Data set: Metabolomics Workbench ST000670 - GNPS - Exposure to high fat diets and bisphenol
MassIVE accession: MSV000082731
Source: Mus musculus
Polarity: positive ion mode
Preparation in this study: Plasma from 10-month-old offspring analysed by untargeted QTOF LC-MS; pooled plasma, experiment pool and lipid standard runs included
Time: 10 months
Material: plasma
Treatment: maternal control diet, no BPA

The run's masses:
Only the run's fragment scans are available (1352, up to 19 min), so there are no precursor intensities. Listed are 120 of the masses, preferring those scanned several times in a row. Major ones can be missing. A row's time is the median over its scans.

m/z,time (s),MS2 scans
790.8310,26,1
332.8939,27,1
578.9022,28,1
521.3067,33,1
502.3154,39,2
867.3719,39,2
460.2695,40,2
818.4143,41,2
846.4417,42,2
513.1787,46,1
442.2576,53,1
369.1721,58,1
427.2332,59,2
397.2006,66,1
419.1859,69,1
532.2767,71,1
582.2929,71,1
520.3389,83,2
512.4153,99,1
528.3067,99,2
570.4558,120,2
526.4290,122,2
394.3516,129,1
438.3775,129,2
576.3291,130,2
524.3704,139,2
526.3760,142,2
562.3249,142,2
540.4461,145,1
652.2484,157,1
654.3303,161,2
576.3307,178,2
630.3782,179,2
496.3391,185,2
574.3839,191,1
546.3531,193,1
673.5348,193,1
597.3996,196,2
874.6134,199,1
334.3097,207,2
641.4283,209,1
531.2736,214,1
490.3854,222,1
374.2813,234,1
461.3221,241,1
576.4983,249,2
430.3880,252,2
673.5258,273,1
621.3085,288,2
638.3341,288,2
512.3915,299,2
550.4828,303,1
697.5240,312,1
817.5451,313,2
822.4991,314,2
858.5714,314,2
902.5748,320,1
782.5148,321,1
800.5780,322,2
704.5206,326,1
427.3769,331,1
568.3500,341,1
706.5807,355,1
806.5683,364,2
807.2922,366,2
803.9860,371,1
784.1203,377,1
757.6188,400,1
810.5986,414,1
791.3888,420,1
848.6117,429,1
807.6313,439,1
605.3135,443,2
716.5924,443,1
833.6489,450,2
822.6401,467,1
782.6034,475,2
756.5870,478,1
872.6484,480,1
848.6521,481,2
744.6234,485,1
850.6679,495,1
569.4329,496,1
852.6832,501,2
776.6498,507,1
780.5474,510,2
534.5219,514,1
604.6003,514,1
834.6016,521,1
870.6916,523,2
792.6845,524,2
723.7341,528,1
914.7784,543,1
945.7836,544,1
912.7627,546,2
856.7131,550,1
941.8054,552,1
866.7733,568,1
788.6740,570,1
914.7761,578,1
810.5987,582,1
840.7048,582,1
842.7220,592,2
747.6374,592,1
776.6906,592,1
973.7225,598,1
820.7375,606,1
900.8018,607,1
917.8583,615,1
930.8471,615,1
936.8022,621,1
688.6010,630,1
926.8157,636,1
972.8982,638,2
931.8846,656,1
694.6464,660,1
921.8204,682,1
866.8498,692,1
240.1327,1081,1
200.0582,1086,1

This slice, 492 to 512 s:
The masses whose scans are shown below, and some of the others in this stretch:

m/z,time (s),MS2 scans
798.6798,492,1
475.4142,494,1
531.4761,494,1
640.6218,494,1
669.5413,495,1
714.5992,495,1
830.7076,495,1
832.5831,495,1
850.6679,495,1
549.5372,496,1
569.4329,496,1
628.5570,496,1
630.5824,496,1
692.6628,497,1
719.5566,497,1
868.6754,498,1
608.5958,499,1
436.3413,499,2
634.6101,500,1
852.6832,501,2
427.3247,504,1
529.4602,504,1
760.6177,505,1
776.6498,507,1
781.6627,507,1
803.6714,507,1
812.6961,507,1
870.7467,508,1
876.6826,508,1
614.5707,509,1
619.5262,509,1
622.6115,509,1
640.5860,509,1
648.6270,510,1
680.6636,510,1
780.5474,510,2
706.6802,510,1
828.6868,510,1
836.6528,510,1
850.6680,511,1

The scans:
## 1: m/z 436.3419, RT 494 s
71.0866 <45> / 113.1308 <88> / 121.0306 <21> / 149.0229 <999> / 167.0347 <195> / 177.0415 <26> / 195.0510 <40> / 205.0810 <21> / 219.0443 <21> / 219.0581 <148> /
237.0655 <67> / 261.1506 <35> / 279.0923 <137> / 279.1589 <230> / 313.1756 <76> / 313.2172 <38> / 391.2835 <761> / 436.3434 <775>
C26H46NO4+; most likely C26H42O4 as [M+NH4]+. No structure assigned. Likely class: Benzene and substituted derivatives.
Annotated peaks:
- 436.3434 = precursor
- 391.2835 = C24H39O4+ (loss of C2H7N)
- 279.1589 = C16H23O4+
- 167.0347 = C8H7O4+
- 149.0229 = C8H5O3+

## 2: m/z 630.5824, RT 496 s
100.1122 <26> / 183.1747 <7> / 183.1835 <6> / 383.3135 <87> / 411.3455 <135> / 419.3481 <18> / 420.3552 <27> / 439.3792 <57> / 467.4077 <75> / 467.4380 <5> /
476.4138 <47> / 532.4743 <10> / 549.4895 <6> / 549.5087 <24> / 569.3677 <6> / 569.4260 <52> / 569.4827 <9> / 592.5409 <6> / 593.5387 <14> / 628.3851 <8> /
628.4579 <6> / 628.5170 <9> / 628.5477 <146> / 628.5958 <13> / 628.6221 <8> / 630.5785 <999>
Tentative composition C39H77NNaO3+. A better scan would help confirm this.

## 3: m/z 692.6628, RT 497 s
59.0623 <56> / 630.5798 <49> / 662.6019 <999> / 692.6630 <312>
Likely inorganic or metal-containing ion.

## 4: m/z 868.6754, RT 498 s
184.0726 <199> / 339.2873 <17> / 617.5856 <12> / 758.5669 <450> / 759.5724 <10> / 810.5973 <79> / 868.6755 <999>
Tentative composition C50H95NO8P+.
Annotated peaks:
- 868.6755 = precursor
- 810.5973 = C46H85NO8P+ (loss of C4H10)
- 758.5669 = C42H81NO8P+
- 184.0726 = C5H15NO4P+

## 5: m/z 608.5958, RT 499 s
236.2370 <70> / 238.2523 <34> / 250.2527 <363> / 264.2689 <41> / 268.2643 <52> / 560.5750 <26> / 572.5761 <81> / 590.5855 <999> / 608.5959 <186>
C39H78NO3+; most likely C39H77NO3 as [M+H]+. No structure assigned. Likely class: Sphingolipids.
Annotated peaks:
- 608.5959 = precursor
- 590.5855 = C39H76NO2+ (loss of H2O)
- 572.5761 = C39H74NO+ (loss of 2 H2O)
- 268.2643 = C17H34NO+
- 264.2689 = C18H34N+
- 250.2527 = C17H32N+
- 236.2370 = C16H30N+

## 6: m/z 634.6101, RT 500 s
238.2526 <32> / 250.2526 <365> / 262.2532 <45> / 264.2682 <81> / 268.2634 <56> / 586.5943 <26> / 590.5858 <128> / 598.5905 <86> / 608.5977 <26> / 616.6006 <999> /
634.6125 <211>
C41H80NO3+; most likely C41H79NO3 as [M+H]+. No structure assigned. Likely class: Sphingolipids.
Annotated peaks:
- 634.6125 = precursor
- 616.6006 = C41H78NO2+ (loss of H2O)
- 598.5905 = C41H76NO+ (loss of 2 H2O)
- 590.5858 = C39H76NO2+ (loss of C2H4O)
- 268.2634 = C17H34NO+
- 264.2682 = C18H34N+
- 262.2532 = C18H32N+
- 250.2526 = C17H32N+

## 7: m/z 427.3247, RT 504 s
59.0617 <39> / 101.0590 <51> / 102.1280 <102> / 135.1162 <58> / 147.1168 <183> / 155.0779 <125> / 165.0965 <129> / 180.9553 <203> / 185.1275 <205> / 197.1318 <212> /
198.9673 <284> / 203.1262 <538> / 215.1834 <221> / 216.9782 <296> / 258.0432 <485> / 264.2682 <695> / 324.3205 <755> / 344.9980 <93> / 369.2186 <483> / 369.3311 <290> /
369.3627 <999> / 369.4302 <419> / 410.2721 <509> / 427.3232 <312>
By mass alone: 147.1168 C11H15+, 135.1162 C10H15+, 102.1280 C6H16N+.

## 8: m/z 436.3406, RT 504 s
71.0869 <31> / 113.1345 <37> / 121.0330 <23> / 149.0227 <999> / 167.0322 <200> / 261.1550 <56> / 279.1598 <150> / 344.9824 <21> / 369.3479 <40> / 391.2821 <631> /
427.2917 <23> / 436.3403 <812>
C26H46NO4+; most likely C26H42O4 as [M+NH4]+. No structure assigned. Likely class: Benzene and substituted derivatives.
Annotated peaks:
- 436.3403 = precursor
- 391.2821 = C24H39O4+ (loss of C2H7N)
- 279.1598 = C16H23O4+
- 149.0227 = C8H5O3+

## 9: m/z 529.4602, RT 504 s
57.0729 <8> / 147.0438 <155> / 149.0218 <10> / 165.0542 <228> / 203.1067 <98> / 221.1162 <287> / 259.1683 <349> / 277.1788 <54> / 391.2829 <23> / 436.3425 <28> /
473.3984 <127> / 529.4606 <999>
[M+H]+ of C35H60O3; a weak lead is CCCCCCCCCCCCCCCCCCOC(=O)C=Cc1cc(C(C)(C)C)c(O)c(C(C)(C)C)c1 or something close to it.
Annotated peaks:
- 529.4606 = precursor
- 473.3984 = C31H53O3+ (loss of C4H8)
- 277.1788 = C17H25O3+
- 259.1683 = C17H23O2+
- 221.1162 = C13H17O3+
- 203.1067 = C13H15O2+
- 165.0542 = C9H9O3+
- 147.0438 = C9H7O2+

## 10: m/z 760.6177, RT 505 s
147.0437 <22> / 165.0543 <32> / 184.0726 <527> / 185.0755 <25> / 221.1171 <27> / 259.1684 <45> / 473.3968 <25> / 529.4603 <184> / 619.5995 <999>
Tentative composition C43H87NO7P+. Likely class: Glycerophospholipids.
Annotated peaks:
- 619.5995 = C41H79O3+
- 259.1684 = C17H23O2+
- 184.0726 = C5H15NO4P+

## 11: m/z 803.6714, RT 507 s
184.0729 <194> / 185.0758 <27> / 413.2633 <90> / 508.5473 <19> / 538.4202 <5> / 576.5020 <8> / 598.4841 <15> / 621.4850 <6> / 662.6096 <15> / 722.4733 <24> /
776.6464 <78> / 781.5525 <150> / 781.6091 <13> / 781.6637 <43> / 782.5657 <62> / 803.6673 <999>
Tentative composition C46H93NO7P+. The selected precursor is its M+1 isotope peak.

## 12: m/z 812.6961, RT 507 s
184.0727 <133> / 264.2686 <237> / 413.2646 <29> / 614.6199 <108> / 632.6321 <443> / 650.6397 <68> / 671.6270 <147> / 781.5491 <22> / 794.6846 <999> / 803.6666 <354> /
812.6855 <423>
C48H94NO8+; most likely C48H93NO8 as [M+H]+. No structure assigned. Likely class: Sphingolipids.
Annotated peaks:
- 794.6846 = C48H92NO7+ (loss of H2O)
- 632.6321 = C42H82NO2+
- 264.2686 = C18H34N+

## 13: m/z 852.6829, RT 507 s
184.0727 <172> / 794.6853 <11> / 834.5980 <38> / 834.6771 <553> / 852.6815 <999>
C50H95NO7P+; most likely C50H94NO7P as [M+H]+. No structure assigned. A better scan would help confirm this.
Annotated peaks:
- 852.6815 = precursor
- 834.6771 = C50H93NO6P+ (loss of H2O)
- 184.0727 = C5H15NO4P+

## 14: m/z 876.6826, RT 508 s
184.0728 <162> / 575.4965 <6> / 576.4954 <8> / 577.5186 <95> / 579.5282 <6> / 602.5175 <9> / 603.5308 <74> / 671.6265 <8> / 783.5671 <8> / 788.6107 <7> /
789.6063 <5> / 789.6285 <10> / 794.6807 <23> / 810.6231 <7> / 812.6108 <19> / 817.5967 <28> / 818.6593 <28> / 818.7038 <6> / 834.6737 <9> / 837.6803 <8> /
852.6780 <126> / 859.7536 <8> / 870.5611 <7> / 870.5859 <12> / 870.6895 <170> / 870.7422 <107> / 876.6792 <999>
ether phosphatidylcholine; PC O-44:6; C52H94NO7P; [M+H]+. Sum composition; the individual chains are not resolved.
Annotated peaks:
- 876.6792 = precursor
- 834.6737 = C50H93NO6P+ (loss of C2H2O)
- 818.6593 = C50H91O6P+•
- 812.6108 = C50H85O6P+•
- 794.6807 = C48H93NO5P+ (loss of C4H2O2)
- 602.5175 = C38H68NO4+
- 577.5186 = C37H69O4+
- 184.0728 = C5H15NO4P+

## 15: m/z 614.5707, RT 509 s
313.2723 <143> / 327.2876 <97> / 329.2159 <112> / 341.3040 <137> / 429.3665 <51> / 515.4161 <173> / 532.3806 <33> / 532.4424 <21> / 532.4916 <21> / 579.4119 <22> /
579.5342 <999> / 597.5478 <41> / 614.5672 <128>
Tentative composition C37H76NO5+.
Annotated peaks:
- 614.5672 = precursor
- 597.5478 = C37H73O5+ (loss of NH3)
- 579.5342 = C37H71O4+ (loss of H2O + NH3)
- 341.3040 = C21H41O3+
- 327.2876 = C20H39O3+
- 313.2723 = C19H37O3+

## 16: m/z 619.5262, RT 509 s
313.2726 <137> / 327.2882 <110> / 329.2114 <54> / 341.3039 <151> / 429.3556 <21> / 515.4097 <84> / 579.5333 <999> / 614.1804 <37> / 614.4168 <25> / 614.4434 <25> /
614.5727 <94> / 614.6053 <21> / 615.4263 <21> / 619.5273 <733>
Tentative composition C37H72NaO5+.
Annotated peaks:
- 619.5273 = precursor
- 341.3039 = C21H41O3+
- 327.2882 = C20H39O3+
- 313.2726 = C19H37O3+

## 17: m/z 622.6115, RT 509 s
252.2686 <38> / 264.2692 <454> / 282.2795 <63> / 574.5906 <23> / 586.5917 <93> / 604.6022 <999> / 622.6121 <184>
[M+H]+ of Cer 18:1;O2/22:0, C40H79NO3 (rule-based lipid annotation). Double-bond positions are not determined.
Annotated peaks:
- 622.6121 = precursor
- 604.6022 = C40H78NO2+ (loss of H2O)
- 586.5917 = C40H76NO+ (loss of 2 H2O)
- 282.2795 = C18H36NO+
- 264.2692 = C18H34N+

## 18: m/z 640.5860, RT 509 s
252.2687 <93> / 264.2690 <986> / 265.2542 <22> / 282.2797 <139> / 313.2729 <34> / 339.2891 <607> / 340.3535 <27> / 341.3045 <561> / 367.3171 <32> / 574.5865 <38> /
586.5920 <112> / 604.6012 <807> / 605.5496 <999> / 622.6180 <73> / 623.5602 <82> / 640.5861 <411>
The ion is C39H78NO5+. Likely class: Glycerolipids.
Annotated peaks:
- 640.5861 = precursor
- 623.5602 = C39H75O5+ (loss of NH3)
- 605.5496 = C39H73O4+ (loss of H2O + NH3)
- 341.3045 = C21H41O3+
- 339.2891 = C21H39O3+
- 282.2797 = C18H36NO+
- 264.2690 = C18H34N+
- 252.2687 = C17H34N+

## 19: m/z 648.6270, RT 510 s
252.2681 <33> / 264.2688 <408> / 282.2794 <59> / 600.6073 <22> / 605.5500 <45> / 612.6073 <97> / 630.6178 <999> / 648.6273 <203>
Lipid: Cer 18:1;O2/24:1 (C42H81NO3, [M+H]+). Double-bond positions are not determined.
Annotated peaks:
- 648.6273 = precursor
- 630.6178 = C42H80NO2+ (loss of H2O)
- 612.6073 = C42H78NO+ (loss of 2 H2O)
- 282.2794 = C18H36NO+
- 264.2688 = C18H34N+

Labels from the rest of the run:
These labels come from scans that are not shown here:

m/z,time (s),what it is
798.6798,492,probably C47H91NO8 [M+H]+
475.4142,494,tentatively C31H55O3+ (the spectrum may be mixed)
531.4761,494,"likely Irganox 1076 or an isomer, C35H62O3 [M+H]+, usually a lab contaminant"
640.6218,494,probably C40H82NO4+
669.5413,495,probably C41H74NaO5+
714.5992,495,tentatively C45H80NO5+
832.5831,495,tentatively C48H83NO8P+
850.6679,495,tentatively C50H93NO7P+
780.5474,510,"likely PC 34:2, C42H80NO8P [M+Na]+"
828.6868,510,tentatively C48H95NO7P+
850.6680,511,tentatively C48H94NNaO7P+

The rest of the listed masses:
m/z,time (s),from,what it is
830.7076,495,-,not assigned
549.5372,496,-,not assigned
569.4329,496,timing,"probably [M+K]+ of the molecule that gives 531.4761 (likely Irganox 1076 or an isomer), usually a lab contaminant"
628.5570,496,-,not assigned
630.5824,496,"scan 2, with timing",probably [M+Na]+ of the molecule that gives 608.5958 (C39H77NO3)
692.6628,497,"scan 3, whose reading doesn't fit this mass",not assigned
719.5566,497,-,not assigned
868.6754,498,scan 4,tentatively C50H95NO8P+
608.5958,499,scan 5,probably C39H77NO3 [M+H]+
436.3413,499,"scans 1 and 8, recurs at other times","probably C26H42O4 [M+NH4]+ (perhaps background, or a peak's tail)"
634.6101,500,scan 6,probably C41H79NO3 [M+H]+
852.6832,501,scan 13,probably C50H94NO7P [M+H]+
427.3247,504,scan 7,not assigned
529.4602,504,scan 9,"tentatively CCCCCCCCCCCCCCCCCCOC(=O)C=Cc1cc(C(C)(C)C)c(O)c(C(C)(C)C)c1 or an isomer, C35H60O3 [M+H]+, usually a lab contaminant"
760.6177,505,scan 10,tentatively C43H87NO7P+
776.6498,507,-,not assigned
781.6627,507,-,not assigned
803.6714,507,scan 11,perhaps an isotope peak of C46H93NO7P+
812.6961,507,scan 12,probably C48H93NO8 [M+H]+
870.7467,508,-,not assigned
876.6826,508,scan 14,"PC O-44:6, C52H94NO7P [M+H]+"
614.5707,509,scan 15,tentatively C37H76NO5+
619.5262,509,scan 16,tentatively C37H72NaO5+
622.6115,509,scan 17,"Cer 18:1;O2/22:0, C40H79NO3 [M+H]+"
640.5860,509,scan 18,C39H78NO5+
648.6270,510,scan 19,"Cer 18:1;O2/24:1, C42H81NO3 [M+H]+"
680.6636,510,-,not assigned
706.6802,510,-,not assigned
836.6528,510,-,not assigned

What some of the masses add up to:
- At 494 s, 2 masses probably come from one molecule, likely Irganox 1076 or an isomer (C35H62O3), usually a lab contaminant: 531.4761 [M+H]+ and 569.4329 [M+K]+.
- At 499 s, 2 masses probably come from one molecule, C39H77NO3: 608.5958 [M+H]+ and 630.5824 [M+Na]+.